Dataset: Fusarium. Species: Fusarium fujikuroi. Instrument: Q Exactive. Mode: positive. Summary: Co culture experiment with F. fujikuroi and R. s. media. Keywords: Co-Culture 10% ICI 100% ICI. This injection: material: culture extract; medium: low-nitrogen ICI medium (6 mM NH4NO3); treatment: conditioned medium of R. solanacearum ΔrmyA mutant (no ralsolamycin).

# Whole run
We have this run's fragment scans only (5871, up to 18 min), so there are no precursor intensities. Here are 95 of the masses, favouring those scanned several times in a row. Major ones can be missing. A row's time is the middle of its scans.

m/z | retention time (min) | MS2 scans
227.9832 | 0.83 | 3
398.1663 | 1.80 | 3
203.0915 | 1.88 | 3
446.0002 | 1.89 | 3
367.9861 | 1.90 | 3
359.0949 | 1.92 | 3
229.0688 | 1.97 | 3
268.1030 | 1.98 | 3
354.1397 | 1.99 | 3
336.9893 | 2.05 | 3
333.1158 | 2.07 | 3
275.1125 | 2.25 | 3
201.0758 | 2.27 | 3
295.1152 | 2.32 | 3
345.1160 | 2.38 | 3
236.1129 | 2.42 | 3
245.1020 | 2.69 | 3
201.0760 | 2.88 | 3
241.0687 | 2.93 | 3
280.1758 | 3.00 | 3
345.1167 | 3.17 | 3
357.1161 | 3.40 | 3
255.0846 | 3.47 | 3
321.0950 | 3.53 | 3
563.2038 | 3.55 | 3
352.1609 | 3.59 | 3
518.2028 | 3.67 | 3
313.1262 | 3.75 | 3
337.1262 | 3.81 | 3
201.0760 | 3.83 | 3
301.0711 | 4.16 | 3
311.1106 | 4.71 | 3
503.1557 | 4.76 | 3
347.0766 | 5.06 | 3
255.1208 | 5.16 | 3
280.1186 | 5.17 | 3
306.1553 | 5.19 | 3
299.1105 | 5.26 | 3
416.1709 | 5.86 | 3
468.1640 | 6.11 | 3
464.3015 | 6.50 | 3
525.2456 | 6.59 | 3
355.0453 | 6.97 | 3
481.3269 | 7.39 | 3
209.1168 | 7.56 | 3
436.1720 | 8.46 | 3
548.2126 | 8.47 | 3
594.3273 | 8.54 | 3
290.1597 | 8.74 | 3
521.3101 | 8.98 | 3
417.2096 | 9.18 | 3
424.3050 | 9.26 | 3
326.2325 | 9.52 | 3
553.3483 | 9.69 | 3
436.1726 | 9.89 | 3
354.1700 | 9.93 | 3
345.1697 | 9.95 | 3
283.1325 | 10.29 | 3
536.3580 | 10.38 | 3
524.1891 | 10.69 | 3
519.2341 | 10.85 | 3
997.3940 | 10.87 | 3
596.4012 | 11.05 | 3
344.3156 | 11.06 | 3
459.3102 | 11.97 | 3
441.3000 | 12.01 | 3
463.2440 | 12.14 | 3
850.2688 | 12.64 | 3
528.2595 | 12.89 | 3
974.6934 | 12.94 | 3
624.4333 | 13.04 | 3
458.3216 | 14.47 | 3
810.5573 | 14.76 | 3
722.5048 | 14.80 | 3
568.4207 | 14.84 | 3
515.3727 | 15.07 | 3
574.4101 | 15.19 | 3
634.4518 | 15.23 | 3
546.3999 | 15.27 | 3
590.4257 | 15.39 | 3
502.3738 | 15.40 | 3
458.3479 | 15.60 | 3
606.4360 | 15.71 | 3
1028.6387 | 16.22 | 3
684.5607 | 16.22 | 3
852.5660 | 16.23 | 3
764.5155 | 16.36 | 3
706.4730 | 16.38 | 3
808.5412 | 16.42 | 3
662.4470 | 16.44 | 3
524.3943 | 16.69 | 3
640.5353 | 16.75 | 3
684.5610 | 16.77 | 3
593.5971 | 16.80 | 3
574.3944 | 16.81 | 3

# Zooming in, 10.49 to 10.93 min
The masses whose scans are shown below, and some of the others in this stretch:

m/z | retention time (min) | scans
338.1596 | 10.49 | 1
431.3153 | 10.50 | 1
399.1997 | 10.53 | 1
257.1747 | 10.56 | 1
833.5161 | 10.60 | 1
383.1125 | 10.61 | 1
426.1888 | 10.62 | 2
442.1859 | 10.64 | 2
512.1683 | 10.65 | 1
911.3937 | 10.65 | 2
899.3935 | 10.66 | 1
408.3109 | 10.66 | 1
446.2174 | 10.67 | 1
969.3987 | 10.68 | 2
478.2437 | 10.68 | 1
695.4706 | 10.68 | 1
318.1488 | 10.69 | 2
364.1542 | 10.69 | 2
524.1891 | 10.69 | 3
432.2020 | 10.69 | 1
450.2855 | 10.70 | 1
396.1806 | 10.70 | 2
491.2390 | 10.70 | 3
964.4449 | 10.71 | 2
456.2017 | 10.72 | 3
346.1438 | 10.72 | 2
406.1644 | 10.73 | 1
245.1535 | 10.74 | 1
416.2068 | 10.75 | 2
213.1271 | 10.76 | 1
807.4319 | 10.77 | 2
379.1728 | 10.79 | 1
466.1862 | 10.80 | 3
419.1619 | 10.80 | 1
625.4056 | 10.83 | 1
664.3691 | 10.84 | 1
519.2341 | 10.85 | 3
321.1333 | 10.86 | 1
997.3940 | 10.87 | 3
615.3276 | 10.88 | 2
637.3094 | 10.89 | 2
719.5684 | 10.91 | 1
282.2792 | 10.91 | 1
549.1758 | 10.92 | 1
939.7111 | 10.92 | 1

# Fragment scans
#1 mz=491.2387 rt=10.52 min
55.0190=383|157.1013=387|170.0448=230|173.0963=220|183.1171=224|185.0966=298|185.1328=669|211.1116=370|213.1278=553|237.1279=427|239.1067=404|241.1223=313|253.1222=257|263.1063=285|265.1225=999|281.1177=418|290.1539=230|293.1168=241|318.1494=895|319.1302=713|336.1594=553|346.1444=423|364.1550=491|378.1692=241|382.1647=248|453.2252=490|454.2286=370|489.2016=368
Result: Ion C25H35N2O8+, likely [M+NH4]+ of C25H31NO8; structure open.
Peak formulas, by exact mass: m/z 55.0190 C3H3O+; m/z 157.1013 C12H13+; m/z 170.0448 C7H8NO4+; m/z 173.0963 C12H13O+; m/z 183.1171 C14H15+; m/z 185.0966 C13H13O+; m/z 185.1328 C14H17+; m/z 211.1116 C15H15O+; m/z 213.1278 C15H17O+; m/z 237.1279 C17H17O+; m/z 239.1067 C16H15O2+; m/z 241.1223 C16H17O2+; m/z 253.1222 C17H17O2+; m/z 265.1225 C18H17O2+; m/z 281.1177 C18H17O3+; m/z 319.1302 C16H19N2O5+; m/z 336.1594 C18H24O6+•; m/z 346.1444 C22H20NO3+; m/z 364.1550 C22H22NO4+; m/z 378.1692 C20H26O7+•; m/z 382.1647 C22H24NO5+; m/z 453.2252 C22H33N2O8+
Structure candidates for C25H31NO8 [M+NH4]+, most likely first: CC=C(C=C(C)C=C(C)C=CC=C(C)C(=O)C12OC1C(O)(CCOC(C)=O)NC2=O)C(=O)OC (in silico) (12%); not listed (88%)

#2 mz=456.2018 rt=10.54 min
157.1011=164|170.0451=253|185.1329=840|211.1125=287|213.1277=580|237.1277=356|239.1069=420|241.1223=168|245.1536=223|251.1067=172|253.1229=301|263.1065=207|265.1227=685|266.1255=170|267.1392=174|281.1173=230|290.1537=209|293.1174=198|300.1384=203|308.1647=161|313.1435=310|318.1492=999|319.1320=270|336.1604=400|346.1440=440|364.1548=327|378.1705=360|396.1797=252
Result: Ion C25H30NO7+, likely [M+H]+ of C25H29NO7; structure open.
Peak formulas, by exact mass: m/z 157.1011 C12H13+; m/z 170.0451 C7H8NO4+; m/z 185.1329 C14H17+; m/z 211.1125 C15H15O+; m/z 213.1277 C15H17O+; m/z 237.1277 C17H17O+; m/z 239.1069 C16H15O2+; m/z 241.1223 C16H17O2+; m/z 245.1536 C16H21O2+; m/z 251.1067 C17H15O2+; m/z 253.1229 C17H17O2+; m/z 263.1065 C18H15O2+; m/z 265.1227 C18H17O2+; m/z 267.1392 C18H19O2+; m/z 281.1173 C18H17O3+; m/z 290.1537 C20H20NO+; m/z 293.1174 C19H17O3+; m/z 308.1647 C20H22NO2+; m/z 313.1435 C19H21O4+; m/z 318.1492 C21H20NO2+; m/z 336.1604 C21H22NO3+; m/z 346.1440 C22H20NO3+; m/z 364.1548 C22H22NO4+; m/z 378.1705 C23H24NO4+

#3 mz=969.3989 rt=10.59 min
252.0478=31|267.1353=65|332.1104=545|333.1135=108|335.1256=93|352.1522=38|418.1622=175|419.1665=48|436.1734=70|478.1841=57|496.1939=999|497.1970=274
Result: Ion formula probably C50H62N2NaO16+.
Peak formulas, by exact mass: m/z 267.1353 C13H19N2O4+; m/z 332.1104 C15H19NNaO6+; m/z 436.1734 C23H27NNaO6+

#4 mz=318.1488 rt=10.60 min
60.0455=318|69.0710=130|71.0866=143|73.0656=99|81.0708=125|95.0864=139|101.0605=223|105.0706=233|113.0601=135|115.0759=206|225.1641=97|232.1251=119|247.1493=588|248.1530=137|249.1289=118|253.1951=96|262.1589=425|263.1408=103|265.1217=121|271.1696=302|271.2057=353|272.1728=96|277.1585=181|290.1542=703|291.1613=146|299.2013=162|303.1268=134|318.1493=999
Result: The ion is C21H20NO2+. Another ion of the same compound would help confirm this.
Peak formulas, by exact mass: m/z 60.0455 C2H6NO+; m/z 69.0710 C5H9+; m/z 71.0866 C5H11+; m/z 73.0656 C4H9O+; m/z 81.0708 C6H9+; m/z 95.0864 C7H11+; m/z 101.0605 C5H9O2+; m/z 105.0706 C8H9+; m/z 113.0601 C6H9O2+; m/z 115.0759 C6H11O2+; m/z 232.1251 C18H16+•; m/z 247.1493 C19H19+; m/z 249.1289 C18H17O+; m/z 262.1589 C19H20N+; m/z 290.1542 C20H20NO+; m/z 303.1268 C20H17NO2+•; m/z 318.1493 C21H20NO2+ precursor

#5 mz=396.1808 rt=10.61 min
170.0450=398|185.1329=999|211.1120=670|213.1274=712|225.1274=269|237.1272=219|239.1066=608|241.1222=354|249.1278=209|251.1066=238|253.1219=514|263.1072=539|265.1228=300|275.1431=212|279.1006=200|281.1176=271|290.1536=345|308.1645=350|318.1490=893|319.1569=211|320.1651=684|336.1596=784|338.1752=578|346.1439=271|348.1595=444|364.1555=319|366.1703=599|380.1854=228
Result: The ion is C23H26NO5+.
Peak formulas, by exact mass: m/z 170.0450 C7H8NO4+; m/z 185.1329 C14H17+; m/z 211.1120 C15H15O+; m/z 213.1274 C15H17O+; m/z 225.1274 C16H17O+; m/z 237.1272 C17H17O+; m/z 239.1066 C16H15O2+; m/z 241.1222 C16H17O2+; m/z 249.1278 C18H17O+; m/z 251.1066 C17H15O2+; m/z 263.1072 C18H15O2+; m/z 265.1228 C18H17O2+; m/z 275.1431 C20H19O+; m/z 281.1176 C18H17O3+; m/z 290.1536 C17H22O4+•; m/z 308.1645 C20H22NO2+; m/z 318.1490 C21H20NO2+; m/z 319.1569 C21H21NO2+•; m/z 320.1651 C21H22NO2+; m/z 336.1596 C21H22NO3+; m/z 338.1752 C21H24NO3+; m/z 346.1439 C22H20NO3+; m/z 348.1595 C22H22NO3+; m/z 364.1555 C22H22NO4+; m/z 366.1703 C22H24NO4+

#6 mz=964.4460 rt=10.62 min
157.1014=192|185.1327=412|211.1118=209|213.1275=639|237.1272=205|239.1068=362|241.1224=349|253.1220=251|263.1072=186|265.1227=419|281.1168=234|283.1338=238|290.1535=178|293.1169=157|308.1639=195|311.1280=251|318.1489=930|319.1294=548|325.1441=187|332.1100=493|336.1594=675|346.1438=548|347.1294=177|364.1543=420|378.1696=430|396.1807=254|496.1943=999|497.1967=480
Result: Ion C50H66N3O16+, likely [2M+NH4]+ of C25H31NO8; structure open. Another ion of the same compound would help confirm this.
Peak formulas, by exact mass: m/z 157.1014 C12H13+; m/z 185.1327 C14H17+; m/z 211.1118 C15H15O+; m/z 213.1275 C15H17O+; m/z 239.1068 C16H15O2+; m/z 241.1224 C16H17O2+; m/z 253.1220 C15H15N3O+•; m/z 263.1072 C18H15O2+; m/z 265.1227 C18H17O2+; m/z 281.1168 C16H15N3O2+•; m/z 283.1338 C18H19O3+; m/z 290.1535 C17H22O4+•; m/z 293.1169 C17H15N3O2+•; m/z 308.1639 C17H24O5+•; m/z 311.1280 C19H19O4+; m/z 318.1489 C21H20NO2+; m/z 319.1294 C16H19N2O5+; m/z 325.1441 C20H21O4+; m/z 332.1100 C12H18N3O8+; m/z 336.1594 C21H22NO3+; m/z 346.1438 C22H20NO3+; m/z 364.1543 C22H22NO4+; m/z 378.1696 C20H26O7+•; m/z 396.1807 C23H26NO5+

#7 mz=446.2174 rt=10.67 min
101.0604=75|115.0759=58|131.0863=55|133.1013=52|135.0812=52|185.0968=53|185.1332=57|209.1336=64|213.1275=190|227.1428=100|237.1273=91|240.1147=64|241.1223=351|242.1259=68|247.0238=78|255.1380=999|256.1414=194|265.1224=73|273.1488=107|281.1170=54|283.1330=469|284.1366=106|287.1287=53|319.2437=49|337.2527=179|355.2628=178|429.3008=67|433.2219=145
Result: Ion formula probably C24H32NO7+.
Peak formulas, by exact mass: m/z 101.0604 C5H9O2+; m/z 115.0759 C6H11O2+; m/z 131.0863 C10H11+; m/z 133.1013 C10H13+; m/z 135.0812 C9H11O+; m/z 185.0968 C13H13O+; m/z 185.1332 C14H17+; m/z 209.1336 C16H17+; m/z 213.1275 C15H17O+; m/z 237.1273 C17H17O+; m/z 241.1223 C16H17O2+; m/z 247.0238 C12H7O6+; m/z 255.1380 C17H19O2+; m/z 265.1224 C18H17O2+; m/z 273.1488 C17H21O3+; m/z 281.1170 C18H17O3+; m/z 283.1330 C18H19O3+; m/z 287.1287 C17H19O4+

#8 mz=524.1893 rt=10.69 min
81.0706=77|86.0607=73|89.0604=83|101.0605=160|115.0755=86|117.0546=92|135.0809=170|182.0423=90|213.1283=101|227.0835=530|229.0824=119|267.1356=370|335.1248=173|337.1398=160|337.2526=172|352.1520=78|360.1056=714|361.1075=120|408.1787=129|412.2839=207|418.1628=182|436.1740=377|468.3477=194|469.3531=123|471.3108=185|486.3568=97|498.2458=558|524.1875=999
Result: Small ions: 135.0809 C9H11O+, 117.0546 C5H9O3+, 101.0605 C5H9O2+, 89.0604 C4H9O2+, 86.0607 C4H8NO+, 81.0706 C6H9+.

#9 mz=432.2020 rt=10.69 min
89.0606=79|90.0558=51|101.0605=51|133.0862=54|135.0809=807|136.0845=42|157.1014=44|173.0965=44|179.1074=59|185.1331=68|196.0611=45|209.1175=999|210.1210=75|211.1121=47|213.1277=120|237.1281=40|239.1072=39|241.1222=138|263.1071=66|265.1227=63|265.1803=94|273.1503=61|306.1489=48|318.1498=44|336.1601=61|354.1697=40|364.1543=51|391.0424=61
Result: Ion formula probably C23H30NO7+. Another ion of the same compound would help confirm this.
Peak formulas, by exact mass: m/z 89.0606 C4H9O2+; m/z 90.0558 C3H8NO2+; m/z 101.0605 C5H9O2+; m/z 133.0862 C6H13O3+; m/z 135.0809 C9H11O+; m/z 157.1014 C12H13+; m/z 173.0965 C12H13O+; m/z 179.1074 C11H15O2+; m/z 185.1331 C14H17+; m/z 196.0611 C9H10NO4+; m/z 209.1175 C12H17O3+; m/z 211.1121 C15H15O+; m/z 213.1277 C15H17O+; m/z 241.1222 C16H17O2+; m/z 265.1227 C18H17O2+; m/z 265.1803 C16H25O3+; m/z 273.1503 C17H21O3+; m/z 306.1489 C20H20NO2+; m/z 318.1498 C21H20NO2+; m/z 336.1601 C21H22NO3+; m/z 354.1697 C21H24NO4+; m/z 364.1543 C22H22NO4+

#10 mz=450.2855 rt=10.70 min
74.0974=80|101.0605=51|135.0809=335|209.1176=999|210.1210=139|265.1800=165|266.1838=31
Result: Ion C25H40NO6+, likely [M+NH4]+ of C25H36O6; structure open. Class: Benzene and substituted derivatives.
Peak formulas, by exact mass: m/z 101.0605 C5H9O2+; m/z 135.0809 C9H11O+; m/z 209.1176 C12H17O3+; m/z 265.1800 C16H25O3+
Structure candidates for C25H36O6 [M+NH4]+, most likely first: CCCCOCC(O)COc1ccc(C(C)(C)c2ccc(OCC(O)CO)cc2)cc1 (46%); not listed (54%)

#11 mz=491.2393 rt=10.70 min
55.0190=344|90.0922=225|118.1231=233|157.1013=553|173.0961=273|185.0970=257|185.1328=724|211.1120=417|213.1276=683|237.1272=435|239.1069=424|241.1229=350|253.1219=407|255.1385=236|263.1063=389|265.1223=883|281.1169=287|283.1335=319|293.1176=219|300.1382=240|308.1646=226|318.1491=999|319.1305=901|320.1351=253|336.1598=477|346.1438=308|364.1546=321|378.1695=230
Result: Ion C25H35N2O8+, likely [M+NH4]+ of C25H31NO8; structure open.
Peak formulas, by exact mass: m/z 55.0190 C3H3O+; m/z 90.0922 C4H12NO+; m/z 118.1231 C6H16NO+; m/z 157.1013 C12H13+; m/z 173.0961 C12H13O+; m/z 185.0970 C13H13O+; m/z 185.1328 C14H17+; m/z 211.1120 C15H15O+; m/z 213.1276 C15H17O+; m/z 237.1272 C17H17O+; m/z 239.1069 C16H15O2+; m/z 241.1229 C16H17O2+; m/z 255.1385 C17H19O2+; m/z 265.1223 C18H17O2+; m/z 283.1335 C18H19O3+; m/z 300.1382 C18H20O4+•; m/z 308.1646 C20H22NO2+; m/z 319.1305 C16H19N2O5+; m/z 346.1438 C22H20NO3+; m/z 364.1546 C22H22NO4+; m/z 378.1695 C20H26O7+•
Structure candidates for C25H31NO8 [M+NH4]+, most likely first: CC=C(C=C(C)C=C(C)C=CC=C(C)C(=O)C12OC1C(O)(CCOC(C)=O)NC2=O)C(=O)OC (in silico) (12%); not listed (88%)

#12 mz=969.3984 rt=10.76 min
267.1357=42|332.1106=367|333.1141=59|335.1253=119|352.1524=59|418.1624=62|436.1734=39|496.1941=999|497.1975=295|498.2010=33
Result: Appears at about the same time as scan 6, and together they fit one molecule, C25H31NO8, as [2M+NH4]+ there and [2M+Na]+ here. That would make the ion C50H62N2NaO16+.
Peak formulas, by exact mass: m/z 332.1106 C15H19NNaO6+; m/z 352.1524 C19H23NNaO4+

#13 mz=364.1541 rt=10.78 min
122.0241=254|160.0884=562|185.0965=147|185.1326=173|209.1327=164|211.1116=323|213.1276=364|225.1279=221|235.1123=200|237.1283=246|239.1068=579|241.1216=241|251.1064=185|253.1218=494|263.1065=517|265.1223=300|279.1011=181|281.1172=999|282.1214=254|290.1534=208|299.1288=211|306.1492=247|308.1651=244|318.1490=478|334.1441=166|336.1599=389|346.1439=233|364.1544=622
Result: The ion is C22H22NO4+.
Peak formulas, by exact mass: m/z 122.0241 C6H4NO2+; m/z 160.0884 C11H12O+•; m/z 185.0965 C13H13O+; m/z 185.1326 C14H17+; m/z 209.1327 C16H17+; m/z 211.1116 C15H15O+; m/z 213.1276 C15H17O+; m/z 225.1279 C16H17O+; m/z 235.1123 C17H15O+; m/z 237.1283 C17H17O+; m/z 239.1068 C16H15O2+; m/z 263.1065 C18H15O2+; m/z 265.1223 C18H17O2+; m/z 281.1172 C18H17O3+; m/z 299.1288 C18H19O4+; m/z 306.1492 C20H20NO2+; m/z 308.1651 C20H22NO2+; m/z 318.1490 C21H20NO2+; m/z 334.1441 C21H20NO3+; m/z 336.1599 C21H22NO3+; m/z 346.1439 C22H20NO3+; m/z 364.1544 C22H22NO4+ precursor

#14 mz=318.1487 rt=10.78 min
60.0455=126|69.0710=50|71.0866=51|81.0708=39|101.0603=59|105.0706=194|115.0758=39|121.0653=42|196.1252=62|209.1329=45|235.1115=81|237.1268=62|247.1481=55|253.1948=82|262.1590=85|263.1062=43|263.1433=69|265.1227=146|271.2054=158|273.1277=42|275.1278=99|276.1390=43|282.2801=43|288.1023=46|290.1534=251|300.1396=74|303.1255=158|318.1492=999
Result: Ion C21H20NO2+, likely [M+H]+ of C21H19NO2; structure open.
Peak formulas, by exact mass: m/z 60.0455 C2H6NO+; m/z 69.0710 C5H9+; m/z 71.0866 C5H11+; m/z 81.0708 C6H9+; m/z 101.0603 C5H9O2+; m/z 105.0706 C8H9+; m/z 115.0758 C6H11O2+; m/z 121.0653 C8H9O+; m/z 196.1252 C15H16+•; m/z 209.1329 C16H17+; m/z 235.1115 C17H15O+; m/z 247.1481 C19H19+; m/z 262.1590 C19H20N+; m/z 263.1433 C19H19O+; m/z 265.1227 C18H17O2+; m/z 273.1277 C20H17O+; m/z 276.1390 C19H18NO+; m/z 288.1023 C19H14NO2+; m/z 300.1396 C21H18NO+; m/z 303.1255 C20H17NO2+•; m/z 318.1492 C21H20NO2+ precursor

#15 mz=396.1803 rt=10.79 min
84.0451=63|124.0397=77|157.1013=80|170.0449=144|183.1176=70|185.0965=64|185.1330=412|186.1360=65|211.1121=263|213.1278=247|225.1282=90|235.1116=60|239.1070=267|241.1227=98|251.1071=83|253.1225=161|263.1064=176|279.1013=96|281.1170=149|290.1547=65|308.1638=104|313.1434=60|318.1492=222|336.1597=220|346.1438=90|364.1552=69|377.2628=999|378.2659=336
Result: Ion C23H26NO5+, likely [M+H]+ of C23H25NO5; structure open.
Peak formulas, by exact mass: m/z 84.0451 C4H6NO+; m/z 124.0397 C6H6NO2+; m/z 157.1013 C12H13+; m/z 170.0449 C7H8NO4+; m/z 183.1176 C14H15+; m/z 185.0965 C13H13O+; m/z 185.1330 C14H17+; m/z 211.1121 C15H15O+; m/z 213.1278 C15H17O+; m/z 225.1282 C16H17O+; m/z 235.1116 C17H15O+; m/z 239.1070 C16H15O2+; m/z 241.1227 C16H17O2+; m/z 251.1071 C17H15O2+; m/z 253.1225 C17H17O2+; m/z 279.1013 C18H15O3+; m/z 281.1170 C18H17O3+; m/z 290.1547 C20H20NO+; m/z 313.1434 C19H21O4+; m/z 318.1492 C21H20NO2+; m/z 336.1597 C21H22NO3+; m/z 346.1438 C22H20NO3+; m/z 364.1552 C22H22NO4+

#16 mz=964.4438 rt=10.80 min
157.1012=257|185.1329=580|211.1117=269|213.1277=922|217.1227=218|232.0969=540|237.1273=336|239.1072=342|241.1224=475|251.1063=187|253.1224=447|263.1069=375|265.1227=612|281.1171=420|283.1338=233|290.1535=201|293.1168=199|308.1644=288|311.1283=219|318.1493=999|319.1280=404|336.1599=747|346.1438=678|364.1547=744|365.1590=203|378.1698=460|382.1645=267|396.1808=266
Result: Ion C50H66N3O16+, likely [2M+NH4]+ of C25H31NO8; structure open. Another ion of the same compound would help confirm this.
Peak formulas, by exact mass: m/z 157.1012 C12H13+; m/z 185.1329 C14H17+; m/z 211.1117 C15H15O+; m/z 213.1277 C15H17O+; m/z 217.1227 C14H17O2+; m/z 232.0969 C13H14NO3+; m/z 239.1072 C16H15O2+; m/z 241.1224 C16H17O2+; m/z 251.1063 C15H13N3O+•; m/z 253.1224 C17H17O2+; m/z 263.1069 C18H15O2+; m/z 265.1227 C18H17O2+; m/z 283.1338 C18H19O3+; m/z 290.1535 C17H22O4+•; m/z 293.1168 C17H15N3O2+•; m/z 308.1644 C20H22NO2+; m/z 311.1283 C19H19O4+; m/z 318.1493 C21H20NO2+; m/z 319.1280 C13H21NO8+•; m/z 336.1599 C21H22NO3+; m/z 346.1438 C22H20NO3+; m/z 364.1547 C22H22NO4+; m/z 378.1698 C23H24NO4+; m/z 382.1645 C19H26O8+•; m/z 396.1808 C23H26NO5+

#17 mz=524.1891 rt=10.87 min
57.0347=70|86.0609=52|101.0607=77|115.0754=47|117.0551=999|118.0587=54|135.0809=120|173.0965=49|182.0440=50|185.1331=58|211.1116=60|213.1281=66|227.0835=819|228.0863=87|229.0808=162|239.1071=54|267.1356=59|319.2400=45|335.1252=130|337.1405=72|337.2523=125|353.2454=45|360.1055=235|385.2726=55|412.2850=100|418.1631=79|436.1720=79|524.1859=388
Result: Ion C26H31NNaO9+, likely [M+Na]+ of C26H31NO9; structure open. Another ion of the same compound would help confirm this.
Peak formulas, by exact mass: m/z 57.0347 C3H5O+; m/z 86.0609 C4H8NO+; m/z 101.0607 C5H9O2+; m/z 115.0754 C6H11O2+; m/z 117.0551 C5H9O3+; m/z 135.0809 C9H11O+; m/z 173.0965 C12H13O+; m/z 182.0440 C6H9NNaO4+; m/z 185.1331 C14H17+; m/z 211.1116 C15H15O+; m/z 213.1281 C15H17O+; m/z 239.1071 C16H15O2+; m/z 267.1356 C16H20NaO2+; m/z 335.1252 C19H20NaO4+; m/z 360.1055 C16H19NNaO7+; m/z 418.1631 C23H25NNaO5+; m/z 524.1859 C26H31NNaO9+ precursor

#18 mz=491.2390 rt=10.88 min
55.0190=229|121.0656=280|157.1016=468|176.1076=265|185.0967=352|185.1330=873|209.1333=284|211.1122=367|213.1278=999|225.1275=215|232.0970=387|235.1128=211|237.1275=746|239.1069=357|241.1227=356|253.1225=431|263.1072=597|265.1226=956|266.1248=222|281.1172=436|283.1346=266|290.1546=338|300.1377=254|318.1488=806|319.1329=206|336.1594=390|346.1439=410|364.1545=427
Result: Ion C25H35N2O8+, likely [M+NH4]+ of C25H31NO8; structure open.
Peak formulas, by exact mass: m/z 55.0190 C3H3O+; m/z 121.0656 C8H9O+; m/z 157.1016 C12H13+; m/z 176.1076 C11H14NO+; m/z 185.0967 C13H13O+; m/z 185.1330 C14H17+; m/z 209.1333 C16H17+; m/z 211.1122 C15H15O+; m/z 213.1278 C15H17O+; m/z 225.1275 C16H17O+; m/z 232.0970 C13H14NO3+; m/z 235.1128 C17H15O+; m/z 237.1275 C17H17O+; m/z 239.1069 C16H15O2+; m/z 241.1227 C16H17O2+; m/z 253.1225 C17H17O2+; m/z 263.1072 C18H15O2+; m/z 265.1226 C18H17O2+; m/z 281.1172 C18H17O3+; m/z 283.1346 C18H19O3+; m/z 300.1377 C18H20O4+•; m/z 318.1488 C18H22O5+•; m/z 336.1594 C18H24O6+•; m/z 346.1439 C22H20NO3+; m/z 364.1545 C22H22NO4+
Structure candidates for C25H31NO8 [M+NH4]+, most likely first: CC=C(C=C(C)C=C(C)C=CC=C(C)C(=O)C12OC1C(O)(CCOC(C)=O)NC2=O)C(=O)OC (in silico) (12%); not listed (88%)

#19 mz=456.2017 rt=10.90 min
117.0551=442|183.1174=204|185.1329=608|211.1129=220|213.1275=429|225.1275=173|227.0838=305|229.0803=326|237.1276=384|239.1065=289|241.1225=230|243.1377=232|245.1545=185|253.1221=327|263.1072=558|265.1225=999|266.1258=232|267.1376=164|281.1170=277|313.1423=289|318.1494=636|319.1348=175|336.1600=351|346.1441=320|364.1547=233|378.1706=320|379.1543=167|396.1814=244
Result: Ion C25H30NO7+, likely [M+H]+ of C25H29NO7; structure open.
Peak formulas, by exact mass: m/z 117.0551 C5H9O3+; m/z 183.1174 C14H15+; m/z 185.1329 C14H17+; m/z 211.1129 C15H15O+; m/z 213.1275 C15H17O+; m/z 225.1275 C16H17O+; m/z 237.1276 C17H17O+; m/z 239.1065 C16H15O2+; m/z 241.1225 C16H17O2+; m/z 243.1377 C16H19O2+; m/z 245.1545 C16H21O2+; m/z 253.1221 C17H17O2+; m/z 263.1072 C18H15O2+; m/z 265.1225 C18H17O2+; m/z 281.1170 C18H17O3+; m/z 318.1494 C21H20NO2+; m/z 319.1348 C21H19O3+; m/z 336.1600 C21H22NO3+; m/z 346.1441 C22H20NO3+; m/z 364.1547 C22H22NO4+; m/z 378.1706 C23H24NO4+; m/z 379.1543 C23H23O5+; m/z 396.1814 C23H26NO5+

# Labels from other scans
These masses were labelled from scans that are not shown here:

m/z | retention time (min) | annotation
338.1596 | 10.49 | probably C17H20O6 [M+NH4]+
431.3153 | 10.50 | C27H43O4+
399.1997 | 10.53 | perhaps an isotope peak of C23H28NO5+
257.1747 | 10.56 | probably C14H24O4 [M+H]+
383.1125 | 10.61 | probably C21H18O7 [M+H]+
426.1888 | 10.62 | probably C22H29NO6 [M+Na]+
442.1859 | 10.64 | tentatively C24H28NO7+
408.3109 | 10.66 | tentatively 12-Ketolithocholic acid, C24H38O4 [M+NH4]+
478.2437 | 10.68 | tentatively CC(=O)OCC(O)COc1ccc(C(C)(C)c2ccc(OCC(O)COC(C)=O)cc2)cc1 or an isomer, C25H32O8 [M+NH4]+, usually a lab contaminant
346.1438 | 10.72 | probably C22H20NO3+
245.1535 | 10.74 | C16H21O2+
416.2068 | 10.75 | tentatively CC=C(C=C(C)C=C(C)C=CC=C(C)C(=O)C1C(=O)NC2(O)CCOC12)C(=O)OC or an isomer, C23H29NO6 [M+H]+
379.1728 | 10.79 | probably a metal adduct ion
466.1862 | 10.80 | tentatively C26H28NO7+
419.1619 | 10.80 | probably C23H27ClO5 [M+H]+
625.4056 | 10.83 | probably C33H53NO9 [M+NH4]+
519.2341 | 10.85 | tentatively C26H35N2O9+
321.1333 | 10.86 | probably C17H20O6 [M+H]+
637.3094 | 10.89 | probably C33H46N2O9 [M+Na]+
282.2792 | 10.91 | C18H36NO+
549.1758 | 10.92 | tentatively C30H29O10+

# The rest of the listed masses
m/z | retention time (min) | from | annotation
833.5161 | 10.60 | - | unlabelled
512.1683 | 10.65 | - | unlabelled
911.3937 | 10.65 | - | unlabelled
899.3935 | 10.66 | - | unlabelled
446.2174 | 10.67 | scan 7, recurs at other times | tentatively C24H32NO7+ (perhaps background, or a peak's tail)
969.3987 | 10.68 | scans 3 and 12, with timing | probably [2M+Na]+ of the molecule that gives 964.4449 (C25H31NO8)
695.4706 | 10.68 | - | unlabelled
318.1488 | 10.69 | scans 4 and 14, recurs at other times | probably C21H19NO2 [M+H]+ (perhaps background, or a peak's tail)
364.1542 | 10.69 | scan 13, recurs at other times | C22H22NO4+ (perhaps background, or a peak's tail)
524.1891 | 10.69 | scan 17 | probably C26H31NO9 [M+Na]+
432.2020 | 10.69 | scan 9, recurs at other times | tentatively C23H30NO7+ (perhaps background, or a peak's tail)
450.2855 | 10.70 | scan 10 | probably C25H36O6 [M+NH4]+
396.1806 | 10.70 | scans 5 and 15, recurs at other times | probably C23H25NO5 [M+H]+ (perhaps background, or a peak's tail)
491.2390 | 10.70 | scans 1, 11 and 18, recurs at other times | probably C25H31NO8 [M+NH4]+ (perhaps background, or a peak's tail)
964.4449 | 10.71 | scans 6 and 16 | probably C25H31NO8 [2M+NH4]+
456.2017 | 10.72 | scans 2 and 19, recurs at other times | probably C25H29NO7 [M+H]+ (perhaps background, or a peak's tail)
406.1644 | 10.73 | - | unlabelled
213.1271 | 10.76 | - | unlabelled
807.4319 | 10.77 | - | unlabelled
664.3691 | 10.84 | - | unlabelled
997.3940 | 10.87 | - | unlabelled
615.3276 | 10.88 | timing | probably [M+H]+ of the molecule that gives 637.3094 (C33H46N2O9)
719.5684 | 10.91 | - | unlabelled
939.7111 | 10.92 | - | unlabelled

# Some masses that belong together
- At 10.71 min, 2 masses probably come from one molecule, C25H31NO8: 964.4449 [2M+NH4]+ and 969.3987 [2M+Na]+.
- At 10.89 min, 2 masses probably come from one molecule, C33H46N2O9: 637.3094 [M+Na]+ and 615.3276 [M+H]+.